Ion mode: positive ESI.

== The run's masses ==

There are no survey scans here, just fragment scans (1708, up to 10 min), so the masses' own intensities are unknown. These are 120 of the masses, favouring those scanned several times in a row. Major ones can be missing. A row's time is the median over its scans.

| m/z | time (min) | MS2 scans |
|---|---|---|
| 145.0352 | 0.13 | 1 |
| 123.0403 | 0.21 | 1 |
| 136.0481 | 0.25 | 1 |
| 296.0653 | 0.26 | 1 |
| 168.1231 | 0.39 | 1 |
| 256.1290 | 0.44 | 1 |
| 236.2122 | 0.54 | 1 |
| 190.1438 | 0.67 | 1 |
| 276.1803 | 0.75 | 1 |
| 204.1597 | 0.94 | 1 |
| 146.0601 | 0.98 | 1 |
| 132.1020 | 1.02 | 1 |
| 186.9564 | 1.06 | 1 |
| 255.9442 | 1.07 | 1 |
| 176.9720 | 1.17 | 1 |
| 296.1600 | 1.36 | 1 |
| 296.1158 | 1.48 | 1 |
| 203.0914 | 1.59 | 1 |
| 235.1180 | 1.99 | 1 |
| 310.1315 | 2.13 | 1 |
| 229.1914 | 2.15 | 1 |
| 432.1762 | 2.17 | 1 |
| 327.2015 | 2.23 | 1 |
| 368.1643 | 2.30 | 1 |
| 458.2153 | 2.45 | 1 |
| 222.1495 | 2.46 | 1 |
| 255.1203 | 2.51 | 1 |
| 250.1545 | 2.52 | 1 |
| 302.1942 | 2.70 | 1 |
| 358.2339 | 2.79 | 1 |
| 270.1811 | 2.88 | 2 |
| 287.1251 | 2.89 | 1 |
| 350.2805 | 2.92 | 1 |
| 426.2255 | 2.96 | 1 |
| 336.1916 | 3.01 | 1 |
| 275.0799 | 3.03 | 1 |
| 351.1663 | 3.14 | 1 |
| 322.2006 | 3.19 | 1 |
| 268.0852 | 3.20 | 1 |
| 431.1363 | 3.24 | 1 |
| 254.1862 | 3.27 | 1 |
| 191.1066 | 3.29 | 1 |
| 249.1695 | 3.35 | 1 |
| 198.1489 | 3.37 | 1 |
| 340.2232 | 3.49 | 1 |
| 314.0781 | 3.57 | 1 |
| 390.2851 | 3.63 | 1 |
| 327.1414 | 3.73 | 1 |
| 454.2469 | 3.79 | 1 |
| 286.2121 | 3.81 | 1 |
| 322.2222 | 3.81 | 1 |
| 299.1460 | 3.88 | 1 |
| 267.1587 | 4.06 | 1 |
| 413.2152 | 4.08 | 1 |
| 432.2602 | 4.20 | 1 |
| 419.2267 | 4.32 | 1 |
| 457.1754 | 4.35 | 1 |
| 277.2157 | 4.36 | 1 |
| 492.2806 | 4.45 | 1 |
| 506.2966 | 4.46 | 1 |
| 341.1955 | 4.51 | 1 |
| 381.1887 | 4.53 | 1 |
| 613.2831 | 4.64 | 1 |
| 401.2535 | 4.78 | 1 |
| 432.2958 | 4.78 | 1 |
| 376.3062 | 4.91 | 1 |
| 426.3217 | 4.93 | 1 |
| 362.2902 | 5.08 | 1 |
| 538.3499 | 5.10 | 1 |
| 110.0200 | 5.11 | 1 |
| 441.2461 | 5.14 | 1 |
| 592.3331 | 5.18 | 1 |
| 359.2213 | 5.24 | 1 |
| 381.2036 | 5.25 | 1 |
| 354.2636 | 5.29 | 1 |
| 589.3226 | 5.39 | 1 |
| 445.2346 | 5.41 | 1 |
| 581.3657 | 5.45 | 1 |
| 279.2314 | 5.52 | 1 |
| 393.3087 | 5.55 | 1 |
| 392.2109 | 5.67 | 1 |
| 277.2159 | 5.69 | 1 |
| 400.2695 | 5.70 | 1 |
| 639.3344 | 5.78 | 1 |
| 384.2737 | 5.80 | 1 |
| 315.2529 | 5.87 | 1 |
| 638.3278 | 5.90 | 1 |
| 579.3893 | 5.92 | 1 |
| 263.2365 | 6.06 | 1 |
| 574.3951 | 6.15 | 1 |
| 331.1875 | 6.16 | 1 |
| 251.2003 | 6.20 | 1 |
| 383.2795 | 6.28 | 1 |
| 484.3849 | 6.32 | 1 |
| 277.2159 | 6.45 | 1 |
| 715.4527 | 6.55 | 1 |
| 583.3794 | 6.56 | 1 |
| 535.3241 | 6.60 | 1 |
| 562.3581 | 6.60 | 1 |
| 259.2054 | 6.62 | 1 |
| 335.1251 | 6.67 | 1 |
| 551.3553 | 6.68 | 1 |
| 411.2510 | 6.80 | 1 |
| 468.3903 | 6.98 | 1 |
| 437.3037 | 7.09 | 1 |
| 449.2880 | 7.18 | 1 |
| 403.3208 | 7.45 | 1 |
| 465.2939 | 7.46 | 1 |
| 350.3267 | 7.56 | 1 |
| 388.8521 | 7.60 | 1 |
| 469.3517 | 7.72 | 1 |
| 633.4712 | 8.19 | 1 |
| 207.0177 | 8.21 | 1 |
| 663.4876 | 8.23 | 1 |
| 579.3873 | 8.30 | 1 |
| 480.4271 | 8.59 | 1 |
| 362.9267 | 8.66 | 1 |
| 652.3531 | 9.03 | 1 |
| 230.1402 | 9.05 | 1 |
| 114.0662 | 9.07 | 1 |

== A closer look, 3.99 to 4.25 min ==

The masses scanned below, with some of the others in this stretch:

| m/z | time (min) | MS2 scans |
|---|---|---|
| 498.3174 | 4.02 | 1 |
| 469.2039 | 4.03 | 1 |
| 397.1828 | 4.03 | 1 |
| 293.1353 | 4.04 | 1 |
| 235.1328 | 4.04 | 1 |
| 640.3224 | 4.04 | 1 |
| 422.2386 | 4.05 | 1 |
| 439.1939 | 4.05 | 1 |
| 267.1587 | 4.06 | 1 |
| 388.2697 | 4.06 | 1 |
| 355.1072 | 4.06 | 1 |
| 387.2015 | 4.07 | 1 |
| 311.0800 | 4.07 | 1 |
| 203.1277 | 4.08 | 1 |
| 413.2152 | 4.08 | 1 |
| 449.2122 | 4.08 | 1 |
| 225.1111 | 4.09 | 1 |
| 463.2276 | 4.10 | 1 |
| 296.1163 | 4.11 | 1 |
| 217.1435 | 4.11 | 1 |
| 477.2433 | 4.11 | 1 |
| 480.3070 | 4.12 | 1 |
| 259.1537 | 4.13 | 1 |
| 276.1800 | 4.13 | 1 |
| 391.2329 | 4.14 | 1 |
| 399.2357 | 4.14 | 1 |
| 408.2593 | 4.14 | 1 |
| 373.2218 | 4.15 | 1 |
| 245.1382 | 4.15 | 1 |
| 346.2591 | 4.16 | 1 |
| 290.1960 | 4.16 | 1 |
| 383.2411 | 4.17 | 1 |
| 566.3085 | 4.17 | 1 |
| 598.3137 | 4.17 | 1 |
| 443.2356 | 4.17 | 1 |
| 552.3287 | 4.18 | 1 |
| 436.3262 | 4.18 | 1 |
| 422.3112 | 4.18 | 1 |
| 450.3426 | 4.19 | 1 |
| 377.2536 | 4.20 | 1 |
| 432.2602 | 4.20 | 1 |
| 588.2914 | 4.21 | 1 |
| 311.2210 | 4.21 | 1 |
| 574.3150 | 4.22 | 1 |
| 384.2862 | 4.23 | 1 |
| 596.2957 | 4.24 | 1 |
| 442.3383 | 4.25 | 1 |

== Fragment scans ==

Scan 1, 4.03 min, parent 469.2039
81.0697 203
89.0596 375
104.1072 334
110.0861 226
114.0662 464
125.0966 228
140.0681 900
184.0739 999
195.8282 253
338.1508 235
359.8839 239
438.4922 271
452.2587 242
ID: Low-mass fragments fit 125.0966 C8H13O+, 114.0662 C4H8N3O+, 104.1072 C5H14NO+, 89.0596 C4H9O2+, 81.0697 C6H9+. No formula scored well. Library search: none.

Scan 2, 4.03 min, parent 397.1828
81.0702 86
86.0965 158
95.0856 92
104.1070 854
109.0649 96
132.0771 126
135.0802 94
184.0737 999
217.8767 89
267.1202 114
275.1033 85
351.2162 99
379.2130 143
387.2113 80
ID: Low-mass fragments fit 109.0649 C7H9O+, 104.1070 C5H14NO+, 95.0856 C7H11+, 86.0965 C5H12N+, 81.0702 C6H9+. No formula scored well. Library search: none.

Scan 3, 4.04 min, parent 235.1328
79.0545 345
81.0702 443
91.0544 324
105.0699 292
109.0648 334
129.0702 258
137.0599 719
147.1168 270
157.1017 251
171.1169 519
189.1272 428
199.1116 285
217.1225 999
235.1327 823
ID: Ion formula C14H19O3+; adduct and structure open. Confidence 0.99.
Annotated peaks: 79.0545 C6H7+ | 81.0702 C6H9+ | 91.0544 C7H7+ | 105.0699 C8H9+ | 109.0648 C7H9O+ | 129.0702 C10H9+ | 137.0599 C8H9O2+ | 147.1168 C11H15+ | 157.1017 C12H13+ | 171.1169 C13H15+ | 189.1272 C13H17O+ | 199.1116 C14H15O+ | 217.1225 C14H17O2+ | 235.1327 precursor

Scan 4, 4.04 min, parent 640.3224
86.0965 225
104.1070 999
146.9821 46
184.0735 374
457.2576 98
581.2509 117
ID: Neutral losses: C3H9N to 581.2509. Low-mass fragments fit 104.1070 C5H14NO+, 86.0965 C5H12N+. Candidate ion formulas, none certain: C30H52NNaO10P+ 0.15. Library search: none.

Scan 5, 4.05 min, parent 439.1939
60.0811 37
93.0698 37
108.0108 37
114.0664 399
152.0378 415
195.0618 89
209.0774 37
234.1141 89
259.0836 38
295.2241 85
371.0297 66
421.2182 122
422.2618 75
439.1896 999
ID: Low-mass fragments fit 93.0698 C7H9+, 60.0811 C3H10N+. No formula scored well. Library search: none.

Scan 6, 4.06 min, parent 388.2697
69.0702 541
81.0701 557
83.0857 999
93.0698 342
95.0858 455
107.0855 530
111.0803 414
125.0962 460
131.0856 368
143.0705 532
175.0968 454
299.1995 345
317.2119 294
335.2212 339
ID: Ion formula C20H38NO6+; adduct and structure open. Confidence 0.99.
Annotated peaks: 69.0702 C5H9+ | 81.0701 C6H9+ | 83.0857 C6H11+ | 93.0698 C7H9+ | 95.0858 C7H11+ | 107.0855 C8H11+ | 111.0803 C7H11O+ | 125.0962 C8H13O+ | 131.0856 C10H11+ | 143.0705 C7H11O3+ | 175.0968 C8H15O4+ | 299.1995 C20H27O2+ | 317.2119 C20H29O3+ | 335.2212 C20H31O4+

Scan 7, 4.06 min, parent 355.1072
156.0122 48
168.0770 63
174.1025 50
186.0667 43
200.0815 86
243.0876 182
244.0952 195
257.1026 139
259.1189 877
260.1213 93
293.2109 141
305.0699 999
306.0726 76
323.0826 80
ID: C14H19N4O5S+; most likely C14H18N4O5S as [M+H]+. No structure assigned. Confidence 0.95.
Annotated peaks: 156.0122 C6H6NO2S+ | 168.0770 C7H10N3O2+ | 174.1025 C10H12N3+ | 186.0667 C10H8N3O+ | 200.0815 C11H10N3O+ | 243.0876 C12H11N4O2+ | 244.0952 C12H12N4O2+• | 257.1026 C13H13N4O2+ | 259.1189 C13H15N4O2+ | 305.0699 C13H13N4O3S+ | 323.0826 C13H15N4O4S+

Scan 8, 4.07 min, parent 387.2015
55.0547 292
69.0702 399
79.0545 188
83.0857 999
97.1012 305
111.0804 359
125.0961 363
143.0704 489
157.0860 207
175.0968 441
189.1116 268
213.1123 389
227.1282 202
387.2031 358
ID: C19H31O8+; most likely C19H30O8 as [M+H]+. No structure assigned. Confidence 0.78.
Annotated peaks: 55.0547 C4H7+ | 69.0702 C5H9+ | 79.0545 C6H7+ | 83.0857 C6H11+ | 97.1012 C7H13+ | 111.0804 C7H11O+ | 125.0961 C8H13O+ | 143.0704 C7H11O3+ | 157.0860 C8H13O3+ | 175.0968 C8H15O4+ | 189.1116 C9H17O4+ | 213.1123 C11H17O4+ | 227.1282 C12H19O4+ | 387.2031 precursor

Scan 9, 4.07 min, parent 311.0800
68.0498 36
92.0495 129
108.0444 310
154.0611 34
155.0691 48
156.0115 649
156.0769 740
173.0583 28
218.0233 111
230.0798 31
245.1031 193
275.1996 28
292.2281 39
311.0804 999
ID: Putatively Sulfadimethoxine (C12H14N4O4S, [M+H]+): COc1cc(NS(=O)(=O)c2ccc(N)cc2)nc(OC)n1 Alternative with the same formula: Sulfadoxine (COc1ncnc(NS(=O)(=O)c2ccc(N)cc2)c1OC). (Benzene and substituted derivatives).
Annotated peaks: 92.0495 C6H6N+ | 108.0444 C6H6NO+ | 154.0611 C6H8N3O2+ | 156.0115 C6H6NO2S+ | 156.0769 C6H10N3O2+ | 218.0233 C6H8N3O4S+ | 245.1031 C12H13N4O2+ | 311.0804 precursor

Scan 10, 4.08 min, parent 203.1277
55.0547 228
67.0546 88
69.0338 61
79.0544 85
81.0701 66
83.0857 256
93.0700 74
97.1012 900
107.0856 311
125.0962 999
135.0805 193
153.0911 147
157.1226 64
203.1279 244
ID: Ion formula C10H19O4+; adduct and structure open. Confidence 1.00.
Annotated peaks: 55.0547 C4H7+ | 67.0546 C5H7+ | 69.0338 C4H5O+ | 79.0544 C6H7+ | 81.0701 C6H9+ | 83.0857 C6H11+ | 93.0700 C7H9+ | 97.1012 C7H13+ | 107.0856 C8H11+ | 125.0962 C8H13O+ | 135.0805 C9H11O+ | 153.0911 C9H13O2+ | 157.1226 C9H17O2+ | 203.1279 precursor

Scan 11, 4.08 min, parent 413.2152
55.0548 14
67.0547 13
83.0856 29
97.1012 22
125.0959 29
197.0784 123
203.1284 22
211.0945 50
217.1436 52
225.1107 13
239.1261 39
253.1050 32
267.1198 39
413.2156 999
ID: C19H34NaO8+; most likely C19H34O8 as [M+Na]+. No structure assigned. Confidence 0.79.
Annotated peaks: 55.0548 C4H7+ | 67.0547 C5H7+ | 83.0856 C6H11+ | 97.1012 C7H13+ | 125.0959 C8H13O+ | 197.0784 C8H14NaO4+ | 203.1284 C10H19O4+ | 211.0945 C9H16NaO4+ | 217.1436 C11H21O4+ | 225.1107 C10H18NaO4+ | 239.1261 C11H20NaO4+ | 253.1050 C11H18NaO5+ | 267.1198 C12H20NaO5+ | 413.2156 precursor

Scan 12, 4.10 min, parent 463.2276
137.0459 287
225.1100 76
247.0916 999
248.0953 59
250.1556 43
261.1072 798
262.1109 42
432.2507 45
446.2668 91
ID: Low-mass fragments fit 137.0459 C5H5N4O+. Candidate ion formulas, none certain: C19H32N6NaO6+ 0.55. The first would be C19H32N6O6 as [M+Na]+. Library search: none.

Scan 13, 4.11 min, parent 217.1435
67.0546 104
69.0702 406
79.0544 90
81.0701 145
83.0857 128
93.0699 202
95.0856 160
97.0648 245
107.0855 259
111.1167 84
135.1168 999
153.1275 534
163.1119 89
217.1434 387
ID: Ion formula C11H21O4+; adduct and structure open. Confidence 1.00.
Annotated peaks: 67.0546 C5H7+ | 69.0702 C5H9+ | 79.0544 C6H7+ | 81.0701 C6H9+ | 83.0857 C6H11+ | 93.0699 C7H9+ | 95.0856 C7H11+ | 97.0648 C6H9O+ | 107.0855 C8H11+ | 111.1167 C8H15+ | 135.1168 C10H15+ | 153.1275 C10H17O+ | 163.1119 C11H15O+ | 217.1434 precursor

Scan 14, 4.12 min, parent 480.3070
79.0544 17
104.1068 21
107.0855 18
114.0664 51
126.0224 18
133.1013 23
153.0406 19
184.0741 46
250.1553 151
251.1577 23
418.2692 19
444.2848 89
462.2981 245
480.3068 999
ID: A weak lead: LPC 15:1, C23H46NO7P, [M+H]+. This scan alone may not settle the call. Confidence 0.53.
Annotated peaks: 79.0544 C6H7+ | 104.1068 C5H14NO+ | 107.0855 C8H11+ | 133.1013 C10H13+ | 184.0741 C5H15NO4P+ | 250.1553 C15H22O3+• | 462.2981 C23H45NO6P+ | 480.3068 precursor

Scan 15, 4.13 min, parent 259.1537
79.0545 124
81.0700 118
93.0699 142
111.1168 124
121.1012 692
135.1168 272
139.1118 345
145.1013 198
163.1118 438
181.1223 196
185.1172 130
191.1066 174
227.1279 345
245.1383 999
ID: C13H23O5+; most likely C13H22O5 as [M+H]+. No structure assigned. Confidence 0.96.
Annotated peaks: 79.0545 C6H7+ | 81.0700 C6H9+ | 93.0699 C7H9+ | 111.1168 C8H15+ | 121.1012 C9H13+ | 135.1168 C10H15+ | 139.1118 C9H15O+ | 145.1013 C11H13+ | 163.1118 C11H15O+ | 181.1223 C11H17O2+ | 185.1172 C10H17O3+ | 191.1066 C12H15O2+ | 227.1279 C12H19O4+ | 245.1383 C12H21O5+

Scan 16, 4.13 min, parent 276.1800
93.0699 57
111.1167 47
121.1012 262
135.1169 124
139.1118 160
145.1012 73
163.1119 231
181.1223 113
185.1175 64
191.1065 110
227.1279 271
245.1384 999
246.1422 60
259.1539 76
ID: Comes out with scan 15, and the two masses fit one molecule, C13H22O5, as [M+H]+ there and [M+NH4]+ here. So this ion is probably C13H26NO5+.
Annotated peaks: 93.0699 C7H9+ | 111.1167 C8H15+ | 121.1012 C9H13+ | 135.1169 C10H15+ | 139.1118 C9H15O+ | 145.1012 C11H13+ | 163.1119 C11H15O+ | 181.1223 C11H17O2+ | 185.1175 C10H17O3+ | 191.1065 C12H15O2+ | 227.1279 C12H19O4+ | 245.1384 C12H21O5+ | 259.1539 C13H23O5+

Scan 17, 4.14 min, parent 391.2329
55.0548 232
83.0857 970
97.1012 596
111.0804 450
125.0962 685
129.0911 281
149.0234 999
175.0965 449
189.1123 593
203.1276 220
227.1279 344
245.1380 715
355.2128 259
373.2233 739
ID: Elutes with scan 11, and together they fit one molecule, C19H34O8, as [M+Na]+ there and [M+H]+ here. That would make the ion C19H35O8+.
Annotated peaks: 55.0548 C4H7+ | 83.0857 C6H11+ | 97.1012 C7H13+ | 111.0804 C7H11O+ | 125.0962 C8H13O+ | 129.0911 C7H13O2+ | 149.0234 C8H5O3+ | 175.0965 C8H15O4+ | 189.1123 C9H17O4+ | 203.1276 C10H19O4+ | 227.1279 C12H19O4+ | 245.1380 C12H21O5+ | 355.2128 C19H31O6+ | 373.2233 C19H33O7+

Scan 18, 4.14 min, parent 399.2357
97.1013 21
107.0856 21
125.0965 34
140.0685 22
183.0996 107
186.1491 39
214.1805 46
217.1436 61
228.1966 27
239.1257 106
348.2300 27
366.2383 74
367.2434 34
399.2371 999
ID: Ion formula probably C19H36NaO7+.
Annotated peaks: 97.1013 C7H13+ | 107.0856 C8H11+ | 125.0965 C8H13O+ | 183.0996 C8H16NaO3+ | 217.1436 C11H21O4+ | 239.1257 C11H20NaO4+ | 399.2371 precursor

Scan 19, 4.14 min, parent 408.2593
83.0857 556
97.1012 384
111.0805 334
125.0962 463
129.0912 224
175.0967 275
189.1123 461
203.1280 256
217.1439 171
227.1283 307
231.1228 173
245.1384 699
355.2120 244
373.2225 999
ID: Appears at about the same time as scan 11, and the two masses fit one molecule, C19H34O8, as [M+Na]+ there and [M+NH4]+ here. The ion is then C19H38NO8+.
Annotated peaks: 83.0857 C6H11+ | 97.1012 C7H13+ | 111.0805 C7H11O+ | 125.0962 C8H13O+ | 129.0912 C7H13O2+ | 175.0967 C8H15O4+ | 189.1123 C9H17O4+ | 203.1280 C10H19O4+ | 217.1439 C11H21O4+ | 231.1228 C11H19O5+ | 245.1384 C12H21O5+ | 355.2120 C19H31O6+ | 373.2225 C19H33O7+

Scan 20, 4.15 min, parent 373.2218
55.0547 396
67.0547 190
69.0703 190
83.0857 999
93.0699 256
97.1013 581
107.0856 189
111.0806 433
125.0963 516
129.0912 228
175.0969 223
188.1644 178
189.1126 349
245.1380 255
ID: Ion formula probably C19H33O7+. Confidence 0.88.
Annotated peaks: 55.0547 C4H7+ | 67.0547 C5H7+ | 69.0703 C5H9+ | 83.0857 C6H11+ | 93.0699 C7H9+ | 97.1013 C7H13+ | 107.0856 C8H11+ | 111.0806 C7H11O+ | 125.0963 C8H13O+ | 129.0912 C7H13O2+ | 175.0969 C8H15O4+ | 189.1126 C9H17O4+ | 245.1380 C12H21O5+

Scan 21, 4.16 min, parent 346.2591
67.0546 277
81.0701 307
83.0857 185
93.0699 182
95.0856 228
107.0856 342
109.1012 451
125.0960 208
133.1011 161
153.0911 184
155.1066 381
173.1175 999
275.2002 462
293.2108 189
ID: C18H36NO5+; most likely C18H32O5 as [M+NH4]+. No structure assigned. Confidence 0.98. Class: Fatty Acyls.
Annotated peaks: 67.0546 C5H7+ | 81.0701 C6H9+ | 83.0857 C6H11+ | 93.0699 C7H9+ | 95.0856 C7H11+ | 107.0856 C8H11+ | 109.1012 C8H13+ | 125.0960 C8H13O+ | 133.1011 C10H13+ | 153.0911 C9H13O2+ | 155.1066 C9H15O2+ | 173.1175 C9H17O3+ | 275.2002 C18H27O2+ | 293.2108 C18H29O3+

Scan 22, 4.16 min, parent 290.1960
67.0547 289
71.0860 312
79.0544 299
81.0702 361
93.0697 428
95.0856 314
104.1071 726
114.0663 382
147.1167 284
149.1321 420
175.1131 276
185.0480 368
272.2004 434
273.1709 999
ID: C14H28NO5+; most likely C14H27NO5 as [M+H]+. No structure assigned. This scan alone may not settle the call. Confidence 0.81.
Annotated peaks: 67.0547 C5H7+ | 71.0860 C5H11+ | 79.0544 C6H7+ | 81.0702 C6H9+ | 93.0697 C7H9+ | 95.0856 C7H11+ | 104.1071 C5H14NO+ | 147.1167 C11H15+ | 149.1321 C11H17+ | 273.1709 C14H25O5+

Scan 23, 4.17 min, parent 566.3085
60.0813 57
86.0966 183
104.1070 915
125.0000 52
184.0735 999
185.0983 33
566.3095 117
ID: Ion formula probably C26H49NO10P+. Confidence 0.63.
Annotated peaks: 60.0813 C3H10N+ | 86.0966 C5H12N+ | 104.1070 C5H14NO+ | 125.0000 C2H6O4P+ | 184.0735 C5H15NO4P+ | 566.3095 precursor

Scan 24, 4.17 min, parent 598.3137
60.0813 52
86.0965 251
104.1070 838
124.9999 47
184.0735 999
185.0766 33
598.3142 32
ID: Low-mass fragments fit 104.1070 C5H14NO+, 86.0965 C5H12N+, 60.0813 C3H10N+. Candidate ion formulas, none certain: C32H44N3O8+ 0.08. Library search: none.

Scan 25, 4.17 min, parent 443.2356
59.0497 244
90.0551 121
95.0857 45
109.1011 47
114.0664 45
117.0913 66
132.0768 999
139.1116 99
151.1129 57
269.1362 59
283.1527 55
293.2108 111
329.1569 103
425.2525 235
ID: Low-mass fragments fit 117.0913 C6H13O2+, 90.0551 C3H8NO2+, 59.0497 C3H7O+. No formula scored well. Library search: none.

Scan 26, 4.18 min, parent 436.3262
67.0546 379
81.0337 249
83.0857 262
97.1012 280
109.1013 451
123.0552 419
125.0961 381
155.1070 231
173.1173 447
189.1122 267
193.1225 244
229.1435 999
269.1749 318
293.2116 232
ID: Ion formula probably C22H46NO7+. Confidence 0.61.
Annotated peaks: 67.0546 C5H7+ | 81.0337 C5H5O+ | 83.0857 C6H11+ | 97.1012 C7H13+ | 109.1013 C8H13+ | 125.0961 C8H13O+ | 155.1070 C9H15O2+ | 173.1173 C9H17O3+ | 189.1122 C9H17O4+ | 193.1225 C12H17O2+ | 229.1435 C12H21O4+

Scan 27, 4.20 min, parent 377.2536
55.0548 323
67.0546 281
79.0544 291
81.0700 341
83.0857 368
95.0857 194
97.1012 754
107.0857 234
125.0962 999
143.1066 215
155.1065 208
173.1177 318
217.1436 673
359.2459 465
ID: Ion formula probably C19H37O7+.
Annotated peaks: 55.0548 C4H7+ | 67.0546 C5H7+ | 79.0544 C6H7+ | 81.0700 C6H9+ | 83.0857 C6H11+ | 95.0857 C7H11+ | 97.1012 C7H13+ | 107.0857 C8H11+ | 125.0962 C8H13O+ | 143.1066 C8H15O2+ | 155.1065 C9H15O2+ | 173.1177 C9H17O3+ | 217.1436 C11H21O4+

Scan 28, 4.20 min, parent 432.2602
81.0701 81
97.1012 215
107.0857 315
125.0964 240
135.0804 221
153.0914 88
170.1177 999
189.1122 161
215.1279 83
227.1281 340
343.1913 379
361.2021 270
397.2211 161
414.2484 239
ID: Ion formula probably C21H38NO8+. This ion alone may not settle the call. Confidence 0.66.
Annotated peaks: 81.0701 C6H9+ | 97.1012 C7H13+ | 107.0857 C8H11+ | 125.0964 C8H13O+ | 135.0804 C9H11O+ | 153.0914 C9H13O2+ | 170.1177 C9H16NO2+ | 189.1122 C9H17O4+ | 215.1279 C11H19O4+ | 227.1281 C12H19O4+ | 343.1913 C21H27O4+ | 361.2021 C21H29O5+ | 397.2211 C21H33O7+ | 414.2484 C21H36NO7+

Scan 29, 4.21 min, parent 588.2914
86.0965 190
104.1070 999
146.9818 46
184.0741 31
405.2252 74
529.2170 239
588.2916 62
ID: Neutral losses: C3H9N to 529.2170. Low-mass fragments fit 104.1070 C5H14NO+, 86.0965 C5H12N+. Candidate ion formulas, none certain: C30H42N3O9+ 0.09. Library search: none.

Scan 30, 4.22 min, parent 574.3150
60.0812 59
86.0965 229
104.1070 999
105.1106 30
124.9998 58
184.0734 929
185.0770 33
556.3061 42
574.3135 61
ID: C28H49NO9P+; most likely C28H48NO9P as [M+H]+. No structure assigned. Confidence 0.91.
Annotated peaks: 60.0812 C3H10N+ | 86.0965 C5H12N+ | 104.1070 C5H14NO+ | 124.9998 C2H6O4P+ | 184.0734 C5H15NO4P+ | 556.3061 C28H47NO8P+ | 574.3135 precursor

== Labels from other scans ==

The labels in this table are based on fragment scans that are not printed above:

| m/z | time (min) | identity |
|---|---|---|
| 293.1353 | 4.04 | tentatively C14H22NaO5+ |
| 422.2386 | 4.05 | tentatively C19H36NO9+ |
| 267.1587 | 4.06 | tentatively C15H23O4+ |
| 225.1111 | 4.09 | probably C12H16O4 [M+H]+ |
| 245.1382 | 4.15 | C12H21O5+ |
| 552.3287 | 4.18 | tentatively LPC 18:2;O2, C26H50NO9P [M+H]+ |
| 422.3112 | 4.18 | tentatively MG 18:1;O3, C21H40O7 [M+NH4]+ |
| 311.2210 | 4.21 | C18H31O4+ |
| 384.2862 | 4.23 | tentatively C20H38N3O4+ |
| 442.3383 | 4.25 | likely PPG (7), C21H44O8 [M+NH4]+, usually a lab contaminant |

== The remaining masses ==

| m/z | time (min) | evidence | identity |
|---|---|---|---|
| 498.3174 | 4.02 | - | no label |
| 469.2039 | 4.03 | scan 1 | no label |
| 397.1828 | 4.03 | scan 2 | no label |
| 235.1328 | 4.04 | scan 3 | C14H19O3+ |
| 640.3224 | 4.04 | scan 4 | no label |
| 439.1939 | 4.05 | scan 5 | no label |
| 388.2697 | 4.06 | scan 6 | C20H38NO6+ |
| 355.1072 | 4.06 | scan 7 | probably C14H18N4O5S [M+H]+ |
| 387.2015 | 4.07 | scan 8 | probably C19H30O8 [M+H]+ |
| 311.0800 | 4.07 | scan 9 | putatively Sulfadimethoxine or an isomer, C12H14N4O4S [M+H]+, often an added standard |
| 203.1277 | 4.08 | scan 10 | C10H19O4+ |
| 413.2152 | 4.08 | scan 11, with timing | probably [M+Na]+ of the molecule that gives 408.2593 (C19H34O8) |
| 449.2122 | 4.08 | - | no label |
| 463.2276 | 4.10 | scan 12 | no label |
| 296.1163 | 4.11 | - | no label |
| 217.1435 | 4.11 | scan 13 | C11H21O4+ |
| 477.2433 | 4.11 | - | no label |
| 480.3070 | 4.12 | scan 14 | tentatively LPC 15:1, C23H46NO7P [M+H]+ |
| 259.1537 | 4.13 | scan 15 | probably C13H22O5 [M+H]+ |
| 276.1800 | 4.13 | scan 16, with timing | probably [M+NH4]+ of the molecule that gives 259.1537 (C13H22O5) |
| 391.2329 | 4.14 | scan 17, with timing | probably [M+H]+ of the molecule that gives 408.2593 (C19H34O8) |
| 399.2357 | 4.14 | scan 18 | tentatively C19H36NaO7+ |
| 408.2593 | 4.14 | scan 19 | probably C19H34O8 [M+NH4]+ |
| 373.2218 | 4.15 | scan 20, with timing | probably [M+H-H2O]+ of the molecule that gives 408.2593 (C19H34O8) |
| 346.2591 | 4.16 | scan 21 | probably C18H32O5 [M+NH4]+ |
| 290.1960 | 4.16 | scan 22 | probably C14H27NO5 [M+H]+ |
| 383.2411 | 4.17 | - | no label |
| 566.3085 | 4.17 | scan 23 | tentatively C26H49NO10P+ |
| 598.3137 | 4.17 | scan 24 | no label |
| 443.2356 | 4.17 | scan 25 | no label |
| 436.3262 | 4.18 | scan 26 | tentatively C22H46NO7+ |
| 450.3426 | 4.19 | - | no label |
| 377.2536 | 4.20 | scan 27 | tentatively C19H37O7+ |
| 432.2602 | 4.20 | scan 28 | tentatively C21H38NO8+ |
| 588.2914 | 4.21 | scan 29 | no label |
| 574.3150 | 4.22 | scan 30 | probably C28H48NO9P [M+H]+ |
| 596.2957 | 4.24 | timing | probably [M+Na]+ of the molecule that gives 574.3150 (C28H48NO9P) |

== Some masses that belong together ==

- At 4.13 min, 2 masses probably come from one molecule, C13H22O5: 259.1537 [M+H]+ and 276.1800 [M+NH4]+.
- At 4.14 min, 4 masses probably come from one molecule, C19H34O8: 408.2593 [M+NH4]+, 391.2329 [M+H]+, 413.2152 [M+Na]+ and 373.2218 [M+H-H2O]+.
- At 4.22 min, 2 masses probably come from one molecule, C28H48NO9P: 574.3150 [M+H]+ and 596.2957 [M+Na]+.